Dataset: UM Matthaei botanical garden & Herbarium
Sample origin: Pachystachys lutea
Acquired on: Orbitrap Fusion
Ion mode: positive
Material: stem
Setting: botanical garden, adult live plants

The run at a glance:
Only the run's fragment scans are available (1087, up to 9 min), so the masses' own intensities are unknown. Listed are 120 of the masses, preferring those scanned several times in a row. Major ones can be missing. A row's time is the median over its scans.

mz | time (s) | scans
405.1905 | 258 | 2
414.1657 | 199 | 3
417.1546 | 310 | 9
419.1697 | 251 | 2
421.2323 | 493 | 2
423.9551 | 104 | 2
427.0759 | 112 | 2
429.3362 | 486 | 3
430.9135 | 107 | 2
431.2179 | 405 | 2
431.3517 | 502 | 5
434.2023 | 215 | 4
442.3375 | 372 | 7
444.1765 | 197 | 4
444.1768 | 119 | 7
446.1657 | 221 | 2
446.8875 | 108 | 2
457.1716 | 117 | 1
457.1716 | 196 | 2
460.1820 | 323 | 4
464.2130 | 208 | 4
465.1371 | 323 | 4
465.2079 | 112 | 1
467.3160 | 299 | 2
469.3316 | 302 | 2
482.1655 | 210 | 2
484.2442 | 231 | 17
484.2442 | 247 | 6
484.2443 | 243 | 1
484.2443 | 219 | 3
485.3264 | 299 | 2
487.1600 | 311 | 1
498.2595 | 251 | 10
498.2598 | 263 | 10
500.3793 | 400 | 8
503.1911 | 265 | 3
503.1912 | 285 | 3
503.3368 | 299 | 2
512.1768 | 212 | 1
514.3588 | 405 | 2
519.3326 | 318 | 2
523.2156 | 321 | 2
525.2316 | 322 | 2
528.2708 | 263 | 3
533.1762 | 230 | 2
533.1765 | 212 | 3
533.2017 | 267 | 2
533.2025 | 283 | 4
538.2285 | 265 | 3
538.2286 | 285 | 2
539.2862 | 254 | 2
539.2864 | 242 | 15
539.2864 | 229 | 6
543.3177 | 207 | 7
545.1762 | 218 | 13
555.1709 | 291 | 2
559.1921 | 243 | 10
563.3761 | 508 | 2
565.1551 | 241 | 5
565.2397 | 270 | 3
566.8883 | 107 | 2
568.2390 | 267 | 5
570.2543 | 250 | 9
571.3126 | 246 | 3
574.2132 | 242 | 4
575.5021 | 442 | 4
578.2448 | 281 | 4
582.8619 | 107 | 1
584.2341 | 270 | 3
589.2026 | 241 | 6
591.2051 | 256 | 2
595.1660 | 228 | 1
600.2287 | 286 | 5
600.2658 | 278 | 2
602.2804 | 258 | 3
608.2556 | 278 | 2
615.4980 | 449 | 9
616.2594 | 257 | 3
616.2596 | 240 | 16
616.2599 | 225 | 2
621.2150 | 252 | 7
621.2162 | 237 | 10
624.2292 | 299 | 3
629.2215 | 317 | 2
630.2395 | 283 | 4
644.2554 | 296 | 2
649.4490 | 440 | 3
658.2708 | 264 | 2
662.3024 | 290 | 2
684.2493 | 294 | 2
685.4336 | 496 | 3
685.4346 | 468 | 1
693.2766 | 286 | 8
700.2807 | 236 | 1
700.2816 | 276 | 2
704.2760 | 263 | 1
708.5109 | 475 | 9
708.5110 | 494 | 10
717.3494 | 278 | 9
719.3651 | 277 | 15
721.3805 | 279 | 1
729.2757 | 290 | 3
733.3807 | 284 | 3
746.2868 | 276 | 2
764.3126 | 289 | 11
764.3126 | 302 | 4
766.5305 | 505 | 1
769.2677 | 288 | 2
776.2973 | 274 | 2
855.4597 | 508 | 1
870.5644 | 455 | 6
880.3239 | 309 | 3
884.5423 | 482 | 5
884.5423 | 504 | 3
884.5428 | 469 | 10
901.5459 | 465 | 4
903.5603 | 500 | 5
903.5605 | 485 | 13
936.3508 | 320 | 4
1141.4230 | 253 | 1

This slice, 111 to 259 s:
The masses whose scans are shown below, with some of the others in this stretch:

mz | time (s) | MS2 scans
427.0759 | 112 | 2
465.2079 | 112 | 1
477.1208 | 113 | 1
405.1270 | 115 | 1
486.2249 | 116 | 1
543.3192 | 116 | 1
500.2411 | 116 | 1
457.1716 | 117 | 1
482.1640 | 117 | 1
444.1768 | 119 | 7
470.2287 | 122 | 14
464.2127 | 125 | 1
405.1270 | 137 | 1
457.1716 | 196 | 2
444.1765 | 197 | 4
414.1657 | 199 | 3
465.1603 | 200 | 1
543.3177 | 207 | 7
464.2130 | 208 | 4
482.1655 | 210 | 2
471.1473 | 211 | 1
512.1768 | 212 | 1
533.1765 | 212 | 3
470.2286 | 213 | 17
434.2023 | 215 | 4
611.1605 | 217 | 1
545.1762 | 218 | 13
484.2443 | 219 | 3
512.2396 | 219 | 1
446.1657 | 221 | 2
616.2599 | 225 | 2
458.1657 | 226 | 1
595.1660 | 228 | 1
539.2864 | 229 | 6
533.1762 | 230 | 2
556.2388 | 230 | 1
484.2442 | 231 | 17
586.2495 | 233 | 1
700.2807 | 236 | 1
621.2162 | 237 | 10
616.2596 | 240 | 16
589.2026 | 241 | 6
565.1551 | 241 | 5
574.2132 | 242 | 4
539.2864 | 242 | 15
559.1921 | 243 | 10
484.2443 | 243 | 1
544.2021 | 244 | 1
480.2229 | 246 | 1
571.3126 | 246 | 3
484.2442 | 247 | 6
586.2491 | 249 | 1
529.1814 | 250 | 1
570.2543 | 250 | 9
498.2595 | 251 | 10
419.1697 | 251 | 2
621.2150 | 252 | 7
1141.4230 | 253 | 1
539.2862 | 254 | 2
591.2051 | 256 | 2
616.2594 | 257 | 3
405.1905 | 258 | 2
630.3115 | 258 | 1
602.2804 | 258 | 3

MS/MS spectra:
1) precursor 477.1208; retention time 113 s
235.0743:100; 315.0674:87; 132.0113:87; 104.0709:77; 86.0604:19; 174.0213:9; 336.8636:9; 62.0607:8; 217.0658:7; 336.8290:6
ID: Precursor loses C6H10O5 to 315.0674. Small ions: 104.0709 C4H10NO2+, 86.0604 C4H8NO+, 62.0607 C2H8NO+. No confident formula. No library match.

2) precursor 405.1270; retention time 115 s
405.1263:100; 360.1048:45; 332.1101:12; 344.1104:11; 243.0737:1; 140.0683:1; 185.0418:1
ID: Precursor loses CH3NO to 360.1048. Candidate ion formulas, none certain: C17H22N2NaO8+, score 0.32. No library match.

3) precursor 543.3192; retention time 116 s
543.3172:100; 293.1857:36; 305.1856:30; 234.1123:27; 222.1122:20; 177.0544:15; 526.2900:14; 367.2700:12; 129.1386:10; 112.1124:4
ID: C29H43N4O6+; most likely C29H42N4O6 as [M+H]+. No structure assigned. (p = 0.99).
Peaks:
  112.1124: C7H14N+
  129.1386: C7H17N2+
  177.0544: C10H9O3+
  222.1122: C12H16NO3+
  234.1123: C13H16NO3+
  293.1857: C16H25N2O3+
  305.1856: C17H25N2O3+
  367.2700: C19H35N4O3+
  526.2900: C29H40N3O6+ (loss of NH3)
  543.3172: C29H43N4O6+ precursor
Candidates for C29H42N4O6 [M+H]+, with the chance of each:
  COc1ccc(C=CC(=O)NCCCNCCCCNCCCNC(=O)CCc2ccc(O)c(O)c2)cc1O, p=0.08
  COc1cc(C=CC(=O)NCCCNCCCCNCCCNC(=O)CCc2ccc(O)c(O)c2)ccc1O (in silico), p=0.05
  none of these, p=0.87

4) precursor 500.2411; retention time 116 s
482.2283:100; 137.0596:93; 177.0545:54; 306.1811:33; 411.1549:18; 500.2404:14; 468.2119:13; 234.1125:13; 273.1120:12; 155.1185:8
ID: Small ions: 155.1185 C8H15N2O+. Candidate ion formulas, none certain: C26H34N3O7+, score 0.09. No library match.

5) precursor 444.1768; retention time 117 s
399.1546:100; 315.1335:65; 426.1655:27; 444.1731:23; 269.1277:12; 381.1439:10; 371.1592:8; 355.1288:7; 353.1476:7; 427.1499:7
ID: Tentatively CC(O)C1NC(=O)C(N)Cc2ccc(O)c(c2)Oc2ccc(cc2)CC(C(=O)O)NC1=O or a related isomer (C22H25N3O7, [M+H]+). (p = 0.51). Class: Carboxylic acids and derivatives.
Peaks:
  269.1277: C16H17N2O2+
  315.1335: C17H19N2O4+
  355.1288: C19H19N2O5+ (loss of C3H7NO2)
  371.1592: C20H23N2O5+ (loss of C2H3NO2)
  381.1439: C21H21N2O5+ (loss of CH5NO2)
  399.1546: C21H23N2O6+ (loss of CH3NO)
  426.1655: C22H24N3O6+ (loss of H2O)
  427.1499: C22H23N2O7+ (loss of NH3)
  444.1731: C22H26N3O7+ precursor
Candidates for C22H25N3O7 [M+H]+, with the chance of each:
  CC(O)C1NC(=O)C(N)Cc2ccc(O)c(c2)Oc2ccc(cc2)CC(C(=O)O)NC1=O, p=0.26
  CC(O)C1NC(=O)C(N)Cc2ccc(O)c(c2)Oc2cccc(c2)CC(C(=O)O)NC1=O (in silico), p=0.06
  none of these, p=0.68

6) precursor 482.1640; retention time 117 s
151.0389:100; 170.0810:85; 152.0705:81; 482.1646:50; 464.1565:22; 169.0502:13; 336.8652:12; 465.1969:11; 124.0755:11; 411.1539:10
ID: C22H28NO11+; most likely C22H27NO11 as [M+H]+. No structure assigned. (p = 0.95).
Peaks:
  124.0755: C7H10NO+
  151.0389: C8H7O3+
  152.0705: C8H10NO2+
  169.0502: C8H9O4+
  170.0810: C8H12NO3+
  464.1565: C22H26NO10+ (loss of H2O)
  482.1646: C22H28NO11+ precursor
Candidates for C22H27NO11 [M+H]+, with the chance of each:
  COc1cc(C(=O)OCC2OC(OCc3cnc(C)c(O)c3CO)C(O)C(O)C2O)ccc1O (in silico), p=0.17
  none of these, p=0.83

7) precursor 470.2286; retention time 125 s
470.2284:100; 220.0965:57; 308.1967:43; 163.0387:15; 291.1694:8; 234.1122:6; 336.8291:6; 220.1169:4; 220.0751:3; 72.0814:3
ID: Tentatively NCCCN(CCCCNC(=O)C=Cc1ccc(O)c(O)c1)C(=O)C=Cc1ccc(O)c(O)c1 or a related isomer (C25H31N3O6, [M+H]+). (p = 0.52).
Peaks:
  72.0814: C4H10N+
  163.0387: C9H7O3+
  220.0751: C15H10NO+
  220.0965: C12H14NO3+
  234.1122: C13H16NO3+
  291.1694: C16H23N2O3+
  308.1967: C16H26N3O3+
  470.2284: C25H32N3O6+ precursor

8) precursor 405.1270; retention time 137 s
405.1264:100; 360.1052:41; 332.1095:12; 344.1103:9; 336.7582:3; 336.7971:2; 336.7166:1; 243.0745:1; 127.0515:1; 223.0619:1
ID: Precursor loses CH3NO to 360.1052. No confident formula. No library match.

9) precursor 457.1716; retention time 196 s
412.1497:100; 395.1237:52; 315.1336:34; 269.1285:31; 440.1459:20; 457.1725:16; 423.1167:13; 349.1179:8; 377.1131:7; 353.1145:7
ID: Composition C22H25N4O7+; not identified further. (p = 1.00). Class: Carboxylic acids and derivatives.
Peaks:
  269.1285: C16H17N2O2+
  315.1336: C17H19N2O4+
  349.1179: C20H17N2O4+
  353.1145: C19H17N2O5+
  377.1131: C21H17N2O5+
  395.1237: C21H19N2O6+ (loss of CH6N2O)
  412.1497: C21H22N3O6+ (loss of CH3NO)
  440.1459: C22H22N3O7+ (loss of NH3)
  457.1725: C22H25N4O7+ precursor

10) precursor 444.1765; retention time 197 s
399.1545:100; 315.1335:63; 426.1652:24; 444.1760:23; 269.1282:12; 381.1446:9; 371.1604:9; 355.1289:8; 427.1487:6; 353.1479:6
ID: Tentatively CC(O)C1NC(=O)C(N)Cc2ccc(O)c(c2)Oc2ccc(cc2)CC(C(=O)O)NC1=O or a related isomer (C22H25N3O7, [M+H]+). (p = 0.51). Class: Carboxylic acids and derivatives.
Peaks:
  269.1282: C16H17N2O2+
  315.1335: C17H19N2O4+
  355.1289: C19H19N2O5+ (loss of C3H7NO2)
  371.1604: C20H23N2O5+ (loss of C2H3NO2)
  381.1446: C21H21N2O5+ (loss of CH5NO2)
  399.1545: C21H23N2O6+ (loss of CH3NO)
  426.1652: C22H24N3O6+ (loss of H2O)
  427.1487: C22H23N2O7+ (loss of NH3)
  444.1760: C22H26N3O7+ precursor
Candidates for C22H25N3O7 [M+H]+, with the chance of each:
  CC(O)C1NC(=O)C(N)Cc2ccc(O)c(c2)Oc2ccc(cc2)CC(C(=O)O)NC1=O, p=0.20
  CC(O)C1NC(=O)C(N)Cc2ccc(O)c(c2)Oc2cccc(c2)CC(C(=O)O)NC1=O (in silico), p=0.06
  none of these, p=0.74

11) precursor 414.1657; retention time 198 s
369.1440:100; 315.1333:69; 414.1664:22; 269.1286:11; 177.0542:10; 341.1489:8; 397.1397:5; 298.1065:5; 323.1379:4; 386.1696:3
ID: C21H24N3O6+; most likely C21H23N3O6 as [M+H]+. No structure assigned. (p = 0.79). Class: Carboxylic acids and derivatives.
Peaks:
  177.0542: C10H9O3+
  269.1286: C16H17N2O2+
  298.1065: C17H16NO4+
  315.1333: C17H19N2O4+ (loss of C4H5NO2)
  323.1379: C19H19N2O3+ (loss of C2H5NO3)
  341.1489: C19H21N2O4+ (loss of C2H3NO2)
  369.1440: C20H21N2O5+ (loss of CH3NO)
  397.1397: C21H21N2O6+ (loss of NH3)
  414.1664: C21H24N3O6+ precursor
Candidates for C21H23N3O6 [M+H]+, with the chance of each:
  COC(=O)C1Cc2ccc(O)c(c2)-c2cc(ccc2O)C(N)C(=O)NC(C)C(=O)N1, p=0.14
  CC1NC(=O)C(N)Cc2ccc(O)c(c2)Oc2ccc(cc2)CC(C(=O)O)NC1=O (in silico), p=0.06
  CC1NC(=O)C(N)Cc2cc(ccc2O)-c2ccc(O)c(c2)CC(C(=O)O)NC1=O, p=0.04
  none of these, p=0.76

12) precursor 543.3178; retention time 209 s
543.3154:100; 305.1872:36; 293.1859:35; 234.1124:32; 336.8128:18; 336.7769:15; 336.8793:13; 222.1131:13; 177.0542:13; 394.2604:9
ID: Ion formula probably C29H43N4O6+. (p = 0.77).
Peaks:
  177.0542: C10H9O3+
  222.1131: C12H16NO3+
  234.1124: C13H16NO3+
  293.1859: C16H25N2O3+
  305.1872: C17H25N2O3+
  394.2604: C22H36NO5+
  543.3154: C29H43N4O6+ precursor
Candidates for C29H42N4O6 [M+H]+, with the chance of each:
  COc1ccc(C=CC(=O)NCCCNCCCCNCCCNC(=O)CCc2ccc(O)c(O)c2)cc1O, p=0.16
  COc1ccc(C=CC(=O)N(CCCN)CCCCNCCCNC(=O)CCc2ccc(O)c(O)c2)cc1O, p=0.04
  none of these, p=0.80

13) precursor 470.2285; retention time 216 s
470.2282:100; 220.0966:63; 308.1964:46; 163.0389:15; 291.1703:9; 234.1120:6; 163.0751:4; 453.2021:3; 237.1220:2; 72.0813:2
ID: Tentatively NCCCN(CCCCNC(=O)C=Cc1ccc(O)c(O)c1)C(=O)C=Cc1ccc(O)c(O)c1 or a related isomer (C25H31N3O6, [M+H]+). (p = 0.53).
Peaks:
  163.0389: C9H7O3+
  163.0751: C10H11O2+
  220.0966: C12H14NO3+
  234.1120: C13H16NO3+
  291.1703: C16H23N2O3+
  308.1964: C16H26N3O3+
  453.2021: C25H29N2O6+ (loss of NH3)
  470.2282: C25H32N3O6+ precursor

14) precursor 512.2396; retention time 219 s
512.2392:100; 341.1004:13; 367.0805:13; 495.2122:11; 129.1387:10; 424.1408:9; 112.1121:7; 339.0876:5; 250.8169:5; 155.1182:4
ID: Composition C27H34N3O7+; not identified further. (p = 0.90).
Peaks:
  112.1121: C7H14N+
  129.1387: C7H17N2+
  155.1182: C8H15N2O+
  339.0876: C19H15O6+
  341.1004: C17H15N3O5+•
  367.0805: C20H15O7+
  424.1408: C23H22NO7+ (loss of C4H12N2)
  495.2122: C27H31N2O7+ (loss of NH3)
  512.2392: C27H34N3O7+ precursor

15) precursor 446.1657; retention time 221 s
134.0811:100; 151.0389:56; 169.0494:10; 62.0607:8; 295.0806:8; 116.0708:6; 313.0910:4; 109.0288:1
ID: Composition C19H28NO11+; not identified further. (p = 0.98). Class: Tannins.
Peaks:
  62.0607: C2H8NO+
  116.0708: C5H10NO2+
  134.0811: C5H12NO3+
  151.0389: C8H7O3+
  169.0494: C8H9O4+
  295.0806: C14H15O7+
  313.0910: C14H17O8+

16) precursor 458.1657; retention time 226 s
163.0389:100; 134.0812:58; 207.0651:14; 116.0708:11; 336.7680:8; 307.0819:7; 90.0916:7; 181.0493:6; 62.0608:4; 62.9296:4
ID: Ion formula probably C20H28NO11+. (p = 0.89).
Peaks:
  163.0389: C9H7O3+
  181.0493: C9H9O4+
  207.0651: C11H11O4+
  307.0819: C15H15O7+

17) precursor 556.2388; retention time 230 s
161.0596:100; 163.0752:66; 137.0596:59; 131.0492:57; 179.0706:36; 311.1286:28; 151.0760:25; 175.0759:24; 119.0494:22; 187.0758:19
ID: Tentatively COc1cc(C(OC2OC(CO)C(O)C(O)C2O)C(CO)Oc2ccc(C=CCO)cc2OC)ccc1O or a related isomer (C26H34O12, [M+NH4]+). (p = 0.53).
Peaks:
  119.0494: C8H7O+
  131.0492: C9H7O+
  137.0596: C8H9O2+
  151.0760: C9H11O2+
  161.0596: C10H9O2+
  163.0752: C10H11O2+
  175.0759: C11H11O2+
  179.0706: C10H11O3+
  187.0758: C12H11O2+

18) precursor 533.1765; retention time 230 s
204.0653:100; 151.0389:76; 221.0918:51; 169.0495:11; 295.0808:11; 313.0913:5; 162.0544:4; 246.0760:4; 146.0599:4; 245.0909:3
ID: Ion formula probably C25H29N2O11+. (p = 0.54).
Peaks:
  151.0389: C8H7O3+
  162.0544: C9H8NO2+
  169.0495: C8H9O4+
  204.0653: C11H10NO3+
  221.0918: C11H13N2O3+
  295.0808: C14H15O7+
  313.0913: C14H17O8+

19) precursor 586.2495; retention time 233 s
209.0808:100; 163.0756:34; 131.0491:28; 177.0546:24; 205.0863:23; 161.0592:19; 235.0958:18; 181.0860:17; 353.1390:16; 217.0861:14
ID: Tentatively Citrusin B, COc1cc(C(O)C(CO)Oc2c(OC)cc(C=CCO)cc2OC)ccc1OC1OC(CO)C(O)C(O)C1O or a related isomer (C27H36O13, [M+NH4]+). (p = 0.52).
Peaks:
  131.0491: C9H7O+
  161.0592: C10H9O2+
  163.0756: C10H11O2+
  177.0546: C10H9O3+
  181.0860: C10H13O3+
  205.0863: C12H13O3+
  209.0808: C11H13O4+
  217.0861: C13H13O3+
  235.0958: C13H15O4+
Candidates for C27H36O13 [M+NH4]+, with the chance of each:
  Citrusin B, COc1cc(C(O)C(CO)Oc2c(OC)cc(C=CCO)cc2OC)ccc1OC1OC(CO)C(O)C(O)C1O, p=0.23
  COc1cc(C=CCO)ccc1OC(CO)C(OC1OC(CO)C(O)C(O)C1O)c1cc(OC)c(O)c(OC)c1, p=0.16
  Guaiacylglycerol beta-sinapyl ether 7-O-glucoside, COc1cc(C(OC2OC(CO)C(O)C(O)C2O)C(CO)Oc2c(OC)cc(C=CCO)cc2OC)ccc1O, p=0.11
  COc1cc(C(O)C(COC2OC(CO)C(O)C(O)C2O)Oc2c(OC)cc(C=CCO)cc2OC)ccc1O, p=0.04
  none of these, p=0.46

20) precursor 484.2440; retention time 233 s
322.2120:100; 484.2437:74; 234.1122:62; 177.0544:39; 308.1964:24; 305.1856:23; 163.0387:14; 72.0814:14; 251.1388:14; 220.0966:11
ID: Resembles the [M+H]+ spectrum of Di-caffeoyl-spermidine (O=C(C=Cc1ccc(O)c(O)c1)NCCCCNCCCNC(=O)C=Cc1ccc(O)c(O)c1, m/z 470.2286); the precursor differs by +CH2. Likely C26H33N3O6, observed as [M+H]+. Treat the relationship as a lead only.
Peaks:
  163.0387: C9H7O3+
  177.0544: C10H9O3+
  220.0966: C12H14NO3+
  234.1122: C13H16NO3+
  305.1856: C17H25N2O3+
  308.1964: C16H26N3O3+
  322.2120: C17H28N3O3+
  484.2437: C26H34N3O6+ precursor

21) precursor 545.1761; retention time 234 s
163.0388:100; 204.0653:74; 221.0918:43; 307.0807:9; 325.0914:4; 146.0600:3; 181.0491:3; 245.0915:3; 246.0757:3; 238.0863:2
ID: C26H29N2O11+; most likely C26H28N2O11 as [M+H]+. No structure assigned. (p = 0.96).
Peaks:
  163.0388: C9H7O3+
  204.0653: C11H10NO3+
  221.0918: C11H13N2O3+
  307.0807: C15H15O7+

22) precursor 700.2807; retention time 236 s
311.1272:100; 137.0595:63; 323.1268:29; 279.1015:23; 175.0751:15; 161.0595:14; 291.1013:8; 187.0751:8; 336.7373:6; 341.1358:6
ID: Tentatively COc1cc(C2Oc3c(OC)cc(C=CCOC4OC(CO)C(O)C(O)C4O)cc3C2CO)ccc1OC1OC(CO)C(O)C(O)C1O or a related isomer (C32H42O16, [M+NH4]+). (p = 0.53). Class: 2-arylbenzofuran flavonoids.
Peaks:
  137.0595: C8H9O2+
  161.0595: C10H9O2+
  175.0751: C11H11O2+
  187.0751: C12H11O2+
  279.1015: C18H15O3+
  291.1013: C19H15O3+
  311.1272: C19H19O4+
  323.1268: C20H19O4+

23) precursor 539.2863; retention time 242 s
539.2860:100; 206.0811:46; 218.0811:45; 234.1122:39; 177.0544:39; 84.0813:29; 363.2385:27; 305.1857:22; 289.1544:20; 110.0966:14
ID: C29H39N4O6+; most likely C29H38N4O6 as [M+H]+. No structure assigned. (p = 0.99).
Peaks:
  84.0813: C5H10N+
  110.0966: C7H12N+
  177.0544: C10H9O3+
  206.0811: C11H12NO3+
  218.0811: C12H12NO3+
  234.1122: C13H16NO3+
  289.1544: C16H21N2O3+
  305.1857: C17H25N2O3+
  363.2385: C19H31N4O3+
  539.2860: C29H39N4O6+ precursor

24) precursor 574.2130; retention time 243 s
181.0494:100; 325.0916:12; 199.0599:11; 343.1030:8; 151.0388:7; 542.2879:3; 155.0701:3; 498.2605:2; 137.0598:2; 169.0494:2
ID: C25H36NO14+; most likely C25H32O14 as [M+NH4]+. No structure assigned. (p = 0.97).
Peaks:
  151.0388: C8H7O3+
  181.0494: C9H9O4+
  199.0599: C9H11O5+
  325.0916: C15H17O8+
  343.1030: C15H19O9+

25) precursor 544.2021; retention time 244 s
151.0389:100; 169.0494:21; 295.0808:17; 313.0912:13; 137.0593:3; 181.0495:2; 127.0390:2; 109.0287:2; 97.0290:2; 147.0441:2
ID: C24H34NO13+; most likely C24H30O13 as [M+NH4]+. No structure assigned. (p = 0.99). Class: Tannins.
Peaks:
  151.0389: C8H7O3+
  169.0494: C8H9O4+
  295.0808: C14H15O7+
  313.0912: C14H17O8+
Candidates for C24H30O13 [M+NH4]+, with the chance of each:
  COc1cc(C(=O)OCC2OC(Oc3ccc(C(O)C(O)CO)cc3OC)C(O)C(O)C2O)ccc1O (in silico), p=0.13
  COc1cc(C(=O)OCC2OC(OC(CO)C(O)c3ccc(O)c(OC)c3)C(O)C(O)C2O)ccc1O (in silico), p=0.08
  COc1cc(C(=O)OCC2OC(OCC(O)C(O)c3ccc(O)c(OC)c3)C(O)C(O)C2O)ccc1O, p=0.05
  COc1cc(C(=O)OCC2OC(OC34CC5C6(O)CC3(C)OC(O6)C54CO)C(O)C(O)C2O)ccc1O, p=0.03
  none of these, p=0.71

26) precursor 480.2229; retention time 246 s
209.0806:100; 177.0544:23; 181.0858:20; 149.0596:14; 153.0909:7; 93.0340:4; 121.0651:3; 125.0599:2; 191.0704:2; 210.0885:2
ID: C24H34NO9+; most likely C24H30O9 as [M+NH4]+. No structure assigned. (p = 0.97).
Peaks:
  93.0340: C6H5O+
  149.0596: C9H9O2+
  153.0909: C9H13O2+
  177.0544: C10H9O3+
  181.0858: C10H13O3+
  209.0806: C11H13O4+

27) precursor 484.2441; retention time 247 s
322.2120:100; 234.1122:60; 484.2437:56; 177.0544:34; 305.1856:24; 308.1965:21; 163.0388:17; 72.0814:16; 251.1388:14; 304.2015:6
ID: Composition C26H34N3O6+; not identified further. (p = 1.00).
Peaks:
  72.0814: C4H10N+
  163.0388: C9H7O3+
  177.0544: C10H9O3+
  234.1122: C13H16NO3+
  251.1388: C13H19N2O3+
  304.2015: C17H26N3O2+
  305.1856: C17H25N2O3+
  308.1965: C16H26N3O3+
  322.2120: C17H28N3O3+
  484.2437: C26H34N3O6+ precursor

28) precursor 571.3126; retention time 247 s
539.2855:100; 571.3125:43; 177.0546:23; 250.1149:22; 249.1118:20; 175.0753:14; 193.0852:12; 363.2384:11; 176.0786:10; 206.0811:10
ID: Precursor loses CH4O to 539.2855. Candidate ion formulas, none certain: C30H43N4O7+, score 0.69. If right, neutral C30H42N4O7, [M+H]+. Assuming C30H43N4O7+: assigned ions: 539.2855 C29H39N4O6+, 249.1118 C14H17O4+, 206.0811 C11H12NO3+, 193.0852 C11H13O3+, 177.0546 C10H9O3+, 175.0753 C11H11O2+. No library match.

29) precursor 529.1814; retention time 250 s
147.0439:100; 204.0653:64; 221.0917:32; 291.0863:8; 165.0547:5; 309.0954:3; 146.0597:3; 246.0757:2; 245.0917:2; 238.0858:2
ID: Ion formula probably C26H29N2O10+. (p = 0.81).
Peaks:
  147.0439: C9H7O2+
  165.0547: C9H9O3+
  204.0653: C11H10NO3+
  221.0917: C11H13N2O3+
  291.0863: C15H15O6+

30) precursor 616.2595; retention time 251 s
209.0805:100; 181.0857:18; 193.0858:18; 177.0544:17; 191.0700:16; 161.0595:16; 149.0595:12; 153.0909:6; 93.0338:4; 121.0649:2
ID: Tentatively COc1cc(C=CCO)cc(OC)c1OC(CO)C(O)c1cc(OC)c(OC2OC(CO)C(O)C(O)C2O)c(OC)c1 or a related isomer (C28H38O14, [M+NH4]+). (p = 0.52). Class: Lignan glycosides.
Peaks:
  149.0595: C9H9O2+
  153.0909: C9H13O2+
  161.0595: C10H9O2+
  177.0544: C10H9O3+
  181.0857: C10H13O3+
  191.0700: C11H11O3+
  193.0858: C11H13O3+
  209.0805: C11H13O4+
Candidates for C28H38O14 [M+NH4]+, with the chance of each:
  COc1cc(C=CCO)cc(OC)c1OC(CO)C(O)c1cc(OC)c(OC2OC(CO)C(O)C(O)C2O)c(OC)c1, p=0.11
  COc1cc(C(O)C(COC2OC(CO)C(O)C(O)C2O)Oc2c(OC)cc(C=CCO)cc2OC)cc(OC)c1O, p=0.09
  COc1cc(C(O)C(CO)Oc2c(OC)cc(C=CCOC3OC(CO)C(O)C(O)C3O)cc2OC)cc(OC)c1O, p=0.04
  COc1cc(C(O)C(COC2C(O)OC(CO)C(O)C2O)Oc2c(OC)cc(C=CCO)cc2OC)cc(OC)c1O, p=0.03
  none of these, p=0.73

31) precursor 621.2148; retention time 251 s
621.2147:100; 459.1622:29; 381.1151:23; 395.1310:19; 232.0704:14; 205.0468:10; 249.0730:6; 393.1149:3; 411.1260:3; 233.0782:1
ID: C28H38NaO14+; most likely C28H38O14 as [M+Na]+. No structure assigned. (p = 0.99). Class: Lignan glycosides.
Peaks:
  205.0468: C9H10NaO4+
  232.0704: C11H13NaO4+•
  233.0782: C11H14NaO4+
  249.0730: C11H14NaO5+
  381.1151: C16H22NaO9+
  393.1149: C17H22NaO9+
  395.1310: C17H24NaO9+
  411.1260: C17H24NaO10+
  459.1622: C22H28NaO9+
  621.2147: C28H38NaO14+ precursor
Candidates for C28H38O14 [M+Na]+, with the chance of each:
  COc1cc(C=CCO)cc(OC)c1OC(CO)C(O)c1cc(OC)c(OC2OC(CO)C(O)C(O)C2O)c(OC)c1, p=0.44
  COc1cc(C(O)C(COC2OC(CO)C(O)C(O)C2O)Oc2c(OC)cc(CC=CO)cc2OC)cc(OC)c1O, p=0.04
  COc1cc(OC(CO)C(O)c2cc(OC)c(OC3OC(CO)C(O)C(O)C3O)c(OC)c2)c(OC)cc1C=CCO, p=0.04
  none of these, p=0.48

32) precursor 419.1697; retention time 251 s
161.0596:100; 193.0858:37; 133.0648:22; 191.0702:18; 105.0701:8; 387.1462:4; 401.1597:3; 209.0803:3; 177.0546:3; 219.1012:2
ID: Composition C22H27O8+; not identified further. (p = 1.00).
Peaks:
  105.0701: C8H9+
  133.0648: C9H9O+
  161.0596: C10H9O2+
  191.0702: C11H11O3+
  193.0858: C11H13O3+
Candidates, with the chance of each:
  COc1cc(C(O)C(CO)Oc2c(OC)cc(C=CCO)cc2OC)cc(OC)c1O as [M+H-H2O]+, p=0.09
  syringaresinol, COc1cc(C2OCC3C(c4cc(OC)c(O)c(OC)c4)OCC23)cc(OC)c1O as [M+H]+, p=0.06
  none of these, p=0.85

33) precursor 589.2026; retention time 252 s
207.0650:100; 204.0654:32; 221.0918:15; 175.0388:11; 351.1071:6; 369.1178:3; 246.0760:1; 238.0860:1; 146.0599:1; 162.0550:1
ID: C28H33N2O12+; most likely C28H32N2O12 as [M+H]+. No structure assigned. A better scan would help confirm this. (p = 0.75).
Peaks:
  175.0388: C10H7O3+
  204.0654: C11H10NO3+
  207.0650: C11H11O4+
  221.0918: C11H13N2O3+
  351.1071: C17H19O8+

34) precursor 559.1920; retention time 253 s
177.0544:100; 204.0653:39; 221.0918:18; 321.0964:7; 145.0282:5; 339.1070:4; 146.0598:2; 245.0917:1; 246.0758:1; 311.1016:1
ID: C27H31N2O11+; most likely C27H30N2O11 as [M+H]+. No structure assigned. (p = 0.99). Class: Organooxygen compounds.
Peaks:
  145.0282: C9H5O2+
  177.0544: C10H9O3+
  204.0653: C11H10NO3+
  221.0918: C11H13N2O3+
  321.0964: C16H17O7+
Candidates for C27H30N2O11 [M+H]+, with the chance of each:
  COc1cc(C=CC(=O)OCC2OC(Oc3ccc4[nH]cc(CC(N)C(=O)O)c4c3)C(O)C(O)C2O)ccc1O (in silico), p=0.15
  none of these, p=0.85

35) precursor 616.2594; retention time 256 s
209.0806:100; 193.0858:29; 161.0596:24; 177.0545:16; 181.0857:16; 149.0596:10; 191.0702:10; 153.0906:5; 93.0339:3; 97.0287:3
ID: Comes out with scan 31, and together they fit one molecule, C28H38O14, as [M+Na]+ there and [M+NH4]+ here. Tentatively COc1cc(C=CCO)cc(OC)c1OC(CO)C(O)c1cc(OC)c(OC2OC(CO)C(O)C(O)C2O)c(OC)c1 or a related isomer (C28H38O14, [M+NH4]+). (p = 0.52).
Peaks:
  149.0596: C9H9O2+
  153.0906: C9H13O2+
  161.0596: C10H9O2+
  177.0545: C10H9O3+
  181.0857: C10H13O3+
  191.0702: C11H11O3+
  193.0858: C11H13O3+
  209.0806: C11H13O4+
Candidates for C28H38O14 [M+NH4]+, with the chance of each:
  COc1cc(C=CCO)cc(OC)c1OC(CO)C(O)c1cc(OC)c(OC2OC(CO)C(O)C(O)C2O)c(OC)c1, p=0.11
  COc1cc(C(O)C(COC2OC(CO)C(O)C(O)C2O)Oc2c(OC)cc(C=CCO)cc2OC)cc(OC)c1O, p=0.09
  COc1cc(C(O)C(CO)Oc2c(OC)cc(C=CCOC3OC(CO)C(O)C(O)C3O)cc2OC)cc(OC)c1O, p=0.04
  COc1cc(C(O)C(COC2C(O)OC(CO)C(O)C2O)Oc2c(OC)cc(C=CCO)cc2OC)cc(OC)c1O, p=0.03
  none of these, p=0.73

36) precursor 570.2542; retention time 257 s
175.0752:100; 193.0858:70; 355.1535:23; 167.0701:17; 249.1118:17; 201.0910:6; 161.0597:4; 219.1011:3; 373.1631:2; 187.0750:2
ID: C27H40NO12+; most likely C27H36O12 as [M+NH4]+. No structure assigned. (p = 0.99).
Peaks:
  161.0597: C10H9O2+
  167.0701: C9H11O3+
  175.0752: C11H11O2+
  193.0858: C11H13O3+
  201.0910: C13H13O2+
  249.1118: C14H17O4+

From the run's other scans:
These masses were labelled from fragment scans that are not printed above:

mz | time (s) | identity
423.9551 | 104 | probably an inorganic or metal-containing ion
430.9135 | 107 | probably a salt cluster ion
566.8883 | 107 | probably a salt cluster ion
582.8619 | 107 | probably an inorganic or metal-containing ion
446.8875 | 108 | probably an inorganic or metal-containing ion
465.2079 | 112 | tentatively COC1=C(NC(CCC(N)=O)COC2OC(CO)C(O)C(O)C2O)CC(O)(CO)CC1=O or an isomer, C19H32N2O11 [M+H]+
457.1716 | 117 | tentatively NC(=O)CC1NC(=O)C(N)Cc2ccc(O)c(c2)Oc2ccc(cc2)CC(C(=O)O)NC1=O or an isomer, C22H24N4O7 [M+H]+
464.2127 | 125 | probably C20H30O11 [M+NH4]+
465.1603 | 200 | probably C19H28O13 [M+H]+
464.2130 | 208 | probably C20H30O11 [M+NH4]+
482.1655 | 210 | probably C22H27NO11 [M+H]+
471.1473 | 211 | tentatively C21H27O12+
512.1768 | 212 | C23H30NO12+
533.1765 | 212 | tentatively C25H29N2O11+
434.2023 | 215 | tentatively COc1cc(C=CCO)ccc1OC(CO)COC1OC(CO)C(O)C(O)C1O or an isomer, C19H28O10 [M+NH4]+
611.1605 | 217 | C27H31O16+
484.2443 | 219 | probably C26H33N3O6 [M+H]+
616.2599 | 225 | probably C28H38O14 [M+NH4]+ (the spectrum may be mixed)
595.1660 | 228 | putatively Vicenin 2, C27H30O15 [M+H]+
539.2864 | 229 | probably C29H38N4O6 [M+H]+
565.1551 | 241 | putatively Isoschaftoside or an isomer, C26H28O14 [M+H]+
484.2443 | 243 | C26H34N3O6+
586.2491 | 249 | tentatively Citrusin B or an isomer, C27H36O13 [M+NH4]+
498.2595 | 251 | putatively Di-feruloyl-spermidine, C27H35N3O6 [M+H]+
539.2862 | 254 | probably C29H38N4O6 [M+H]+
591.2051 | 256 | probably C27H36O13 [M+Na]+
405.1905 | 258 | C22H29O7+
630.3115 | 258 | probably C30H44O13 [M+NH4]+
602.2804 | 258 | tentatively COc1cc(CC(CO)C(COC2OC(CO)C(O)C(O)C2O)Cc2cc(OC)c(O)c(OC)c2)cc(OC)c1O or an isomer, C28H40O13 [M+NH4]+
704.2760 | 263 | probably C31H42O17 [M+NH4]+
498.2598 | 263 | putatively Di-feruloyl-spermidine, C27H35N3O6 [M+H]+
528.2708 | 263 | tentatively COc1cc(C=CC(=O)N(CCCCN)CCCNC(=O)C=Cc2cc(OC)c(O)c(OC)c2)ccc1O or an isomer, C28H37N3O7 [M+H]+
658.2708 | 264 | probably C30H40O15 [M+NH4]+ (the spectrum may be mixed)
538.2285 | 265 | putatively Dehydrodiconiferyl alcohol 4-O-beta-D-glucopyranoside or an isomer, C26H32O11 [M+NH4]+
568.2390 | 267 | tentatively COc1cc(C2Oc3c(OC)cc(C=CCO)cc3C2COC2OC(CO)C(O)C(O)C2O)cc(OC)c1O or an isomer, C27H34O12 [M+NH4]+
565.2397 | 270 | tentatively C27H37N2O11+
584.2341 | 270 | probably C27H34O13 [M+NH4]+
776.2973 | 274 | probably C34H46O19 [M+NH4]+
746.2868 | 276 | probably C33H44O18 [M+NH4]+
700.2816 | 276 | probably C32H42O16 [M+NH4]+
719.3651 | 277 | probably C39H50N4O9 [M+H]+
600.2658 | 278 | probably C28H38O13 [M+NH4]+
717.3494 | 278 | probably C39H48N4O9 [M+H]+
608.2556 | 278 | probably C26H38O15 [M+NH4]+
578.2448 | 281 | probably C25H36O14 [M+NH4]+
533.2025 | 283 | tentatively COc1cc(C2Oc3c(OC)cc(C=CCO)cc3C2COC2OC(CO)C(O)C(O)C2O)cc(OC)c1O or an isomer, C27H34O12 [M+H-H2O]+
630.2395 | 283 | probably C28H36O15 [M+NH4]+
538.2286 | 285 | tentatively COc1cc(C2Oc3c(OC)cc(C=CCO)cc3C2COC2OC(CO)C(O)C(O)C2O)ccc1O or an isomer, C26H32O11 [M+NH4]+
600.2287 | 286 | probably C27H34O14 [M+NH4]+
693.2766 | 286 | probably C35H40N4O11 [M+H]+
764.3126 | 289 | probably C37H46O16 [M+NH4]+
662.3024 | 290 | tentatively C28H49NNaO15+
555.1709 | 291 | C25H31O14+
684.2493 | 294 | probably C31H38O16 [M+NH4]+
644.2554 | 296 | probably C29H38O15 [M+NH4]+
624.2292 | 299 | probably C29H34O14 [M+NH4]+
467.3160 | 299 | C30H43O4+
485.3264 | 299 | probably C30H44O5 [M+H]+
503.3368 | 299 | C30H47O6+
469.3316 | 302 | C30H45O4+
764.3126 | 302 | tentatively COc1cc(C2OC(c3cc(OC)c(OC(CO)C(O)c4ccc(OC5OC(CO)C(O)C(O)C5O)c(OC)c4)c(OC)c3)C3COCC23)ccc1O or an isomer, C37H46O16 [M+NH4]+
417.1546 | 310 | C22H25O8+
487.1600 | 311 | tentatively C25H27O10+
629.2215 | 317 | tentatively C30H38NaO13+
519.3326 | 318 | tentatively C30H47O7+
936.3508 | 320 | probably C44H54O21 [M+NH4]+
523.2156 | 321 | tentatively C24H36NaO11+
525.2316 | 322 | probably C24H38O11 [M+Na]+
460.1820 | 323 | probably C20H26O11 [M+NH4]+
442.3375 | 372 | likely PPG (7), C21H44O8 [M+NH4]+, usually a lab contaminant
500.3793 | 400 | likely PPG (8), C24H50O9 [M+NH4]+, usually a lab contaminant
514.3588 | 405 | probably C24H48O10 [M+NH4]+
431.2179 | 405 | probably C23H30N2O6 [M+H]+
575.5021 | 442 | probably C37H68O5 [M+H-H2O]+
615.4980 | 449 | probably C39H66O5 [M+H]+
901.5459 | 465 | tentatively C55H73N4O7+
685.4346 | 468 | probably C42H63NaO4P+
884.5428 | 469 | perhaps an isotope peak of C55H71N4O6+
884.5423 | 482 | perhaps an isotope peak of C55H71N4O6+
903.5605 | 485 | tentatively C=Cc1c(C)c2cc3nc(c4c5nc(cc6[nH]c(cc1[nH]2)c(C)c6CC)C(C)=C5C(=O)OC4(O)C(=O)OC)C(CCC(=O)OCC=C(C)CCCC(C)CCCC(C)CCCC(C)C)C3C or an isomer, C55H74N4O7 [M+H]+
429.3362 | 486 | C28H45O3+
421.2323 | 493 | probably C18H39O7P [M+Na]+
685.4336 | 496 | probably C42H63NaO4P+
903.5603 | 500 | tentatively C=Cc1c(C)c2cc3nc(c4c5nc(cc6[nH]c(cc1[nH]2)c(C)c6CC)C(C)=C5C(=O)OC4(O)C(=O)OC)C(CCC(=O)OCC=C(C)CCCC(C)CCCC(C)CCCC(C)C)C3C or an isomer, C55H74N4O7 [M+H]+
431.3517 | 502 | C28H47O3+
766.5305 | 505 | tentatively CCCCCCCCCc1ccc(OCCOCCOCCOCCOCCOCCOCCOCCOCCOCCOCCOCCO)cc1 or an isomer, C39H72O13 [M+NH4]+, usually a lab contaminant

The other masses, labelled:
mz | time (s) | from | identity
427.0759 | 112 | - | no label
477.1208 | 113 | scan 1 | no label
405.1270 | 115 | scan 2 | no label
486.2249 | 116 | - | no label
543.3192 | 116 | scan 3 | probably C29H42N4O6 [M+H]+
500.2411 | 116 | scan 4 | no label
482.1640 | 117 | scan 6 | probably C22H27NO11 [M+H]+
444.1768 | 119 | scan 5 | tentatively CC(O)C1NC(=O)C(N)Cc2ccc(O)c(c2)Oc2ccc(cc2)CC(C(=O)O)NC1=O or an isomer, C22H25N3O7 [M+H]+
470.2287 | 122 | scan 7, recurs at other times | tentatively NCCCN(CCCCNC(=O)C=Cc1ccc(O)c(O)c1)C(=O)C=Cc1ccc(O)c(O)c1 or an isomer, C25H31N3O6 [M+H]+ (perhaps background, or a peak's tail)
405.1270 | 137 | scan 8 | no label
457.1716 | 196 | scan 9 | C22H25N4O7+
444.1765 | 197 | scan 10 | tentatively CC(O)C1NC(=O)C(N)Cc2ccc(O)c(c2)Oc2ccc(cc2)CC(C(=O)O)NC1=O or an isomer, C22H25N3O7 [M+H]+
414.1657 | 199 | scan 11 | probably C21H23N3O6 [M+H]+
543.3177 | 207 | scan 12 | tentatively C29H43N4O6+
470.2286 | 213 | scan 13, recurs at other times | tentatively NCCCN(CCCCNC(=O)C=Cc1ccc(O)c(O)c1)C(=O)C=Cc1ccc(O)c(O)c1 or an isomer, C25H31N3O6 [M+H]+ (perhaps background, or a peak's tail)
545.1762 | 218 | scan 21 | probably C26H28N2O11 [M+H]+
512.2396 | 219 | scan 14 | C27H34N3O7+
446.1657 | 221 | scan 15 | C19H28NO11+
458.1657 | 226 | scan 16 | tentatively C20H28NO11+
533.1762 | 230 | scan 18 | tentatively C25H29N2O11+
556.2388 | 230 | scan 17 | tentatively COc1cc(C(OC2OC(CO)C(O)C(O)C2O)C(CO)Oc2ccc(C=CCO)cc2OC)ccc1O or an isomer, C26H34O12 [M+NH4]+
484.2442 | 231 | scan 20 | probably C26H33N3O6 [M+H]+
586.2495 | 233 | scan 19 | tentatively Citrusin B or an isomer, C27H36O13 [M+NH4]+
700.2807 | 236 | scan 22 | tentatively COc1cc(C2Oc3c(OC)cc(C=CCOC4OC(CO)C(O)C(O)C4O)cc3C2CO)ccc1OC1OC(CO)C(O)C(O)C1O or an isomer, C32H42O16 [M+NH4]+
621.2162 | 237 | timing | probably [M+Na]+ of the molecule that gives 616.2596 (C28H38O14)
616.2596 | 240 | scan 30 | tentatively COc1cc(C=CCO)cc(OC)c1OC(CO)C(O)c1cc(OC)c(OC2OC(CO)C(O)C(O)C2O)c(OC)c1 or an isomer, C28H38O14 [M+NH4]+
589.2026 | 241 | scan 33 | probably C28H32N2O12 [M+H]+
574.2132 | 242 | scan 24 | probably C25H32O14 [M+NH4]+
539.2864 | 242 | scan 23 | probably C29H38N4O6 [M+H]+
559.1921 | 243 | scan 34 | probably C27H30N2O11 [M+H]+
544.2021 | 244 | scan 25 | probably C24H30O13 [M+NH4]+
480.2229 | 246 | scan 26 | probably C24H30O9 [M+NH4]+
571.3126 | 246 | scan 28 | no label
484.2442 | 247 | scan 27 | C26H34N3O6+
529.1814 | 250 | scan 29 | tentatively C26H29N2O10+
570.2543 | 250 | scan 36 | probably C27H36O12 [M+NH4]+
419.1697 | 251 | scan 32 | C22H27O8+
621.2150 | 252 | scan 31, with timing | probably [M+Na]+ of the molecule that gives 616.2594 (C28H38O14)
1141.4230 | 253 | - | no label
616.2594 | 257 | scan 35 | tentatively COc1cc(C=CCO)cc(OC)c1OC(CO)C(O)c1cc(OC)c(OC2OC(CO)C(O)C(O)C2O)c(OC)c1 or an isomer, C28H38O14 [M+NH4]+
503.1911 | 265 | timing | probably [M+H-H2O]+ of the molecule that gives 538.2285 (C26H32O11)
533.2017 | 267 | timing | probably [M+H-H2O]+ of the molecule that gives 568.2390 (C27H34O12)
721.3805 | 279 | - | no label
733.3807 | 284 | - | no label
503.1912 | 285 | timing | probably [M+H-H2O]+ of the molecule that gives 538.2286 (C26H32O11)
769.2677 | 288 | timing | probably [M+Na]+ of the molecule that gives 764.3126 (C37H46O16)
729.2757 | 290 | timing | probably [M+H-H2O]+ of the molecule that gives 764.3126 (C37H46O16)
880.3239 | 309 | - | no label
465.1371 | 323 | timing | probably [M+Na]+ of the molecule that gives 460.1820 (C20H26O11)
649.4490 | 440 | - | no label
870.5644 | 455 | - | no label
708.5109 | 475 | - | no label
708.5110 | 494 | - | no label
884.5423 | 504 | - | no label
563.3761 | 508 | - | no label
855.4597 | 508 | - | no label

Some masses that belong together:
- At 240 s, 2 masses probably come from one molecule, tentatively COc1cc(C=CCO)cc(OC)c1OC(CO)C(O)c1cc(OC)c(OC2OC(CO)C(O)C(O)C2O)c(OC)c1 or an isomer (C28H38O14): 616.2596 [M+NH4]+ and 621.2162 [M+Na]+.
- At 257 s, 2 masses probably come from one molecule, tentatively COc1cc(C=CCO)cc(OC)c1OC(CO)C(O)c1cc(OC)c(OC2OC(CO)C(O)C(O)C2O)c(OC)c1 or an isomer (C28H38O14): 616.2594 [M+NH4]+ and 621.2150 [M+Na]+.
- At 265 s, 2 masses probably come from one molecule, putatively Dehydrodiconiferyl alcohol 4-O-beta-D-glucopyranoside or an isomer (C26H32O11): 538.2285 [M+NH4]+ and 503.1911 [M+H-H2O]+.
- At 267 s, 2 masses probably come from one molecule, tentatively COc1cc(C2Oc3c(OC)cc(C=CCO)cc3C2COC2OC(CO)C(O)C(O)C2O)cc(OC)c1O or an isomer (C27H34O12): 568.2390 [M+NH4]+ and 533.2017 [M+H-H2O]+.
- At 285 s, 2 masses probably come from one molecule, tentatively COc1cc(C2Oc3c(OC)cc(C=CCO)cc3C2COC2OC(CO)C(O)C(O)C2O)ccc1O or an isomer (C26H32O11): 538.2286 [M+NH4]+ and 503.1912 [M+H-H2O]+.
- At 289 s, 3 masses probably come from one molecule, C37H46O16: 764.3126 [M+NH4]+, 769.2677 [M+Na]+ and 729.2757 [M+H-H2O]+.
- At 323 s, 2 masses probably come from one molecule, C20H26O11: 460.1820 [M+NH4]+ and 465.1371 [M+Na]+.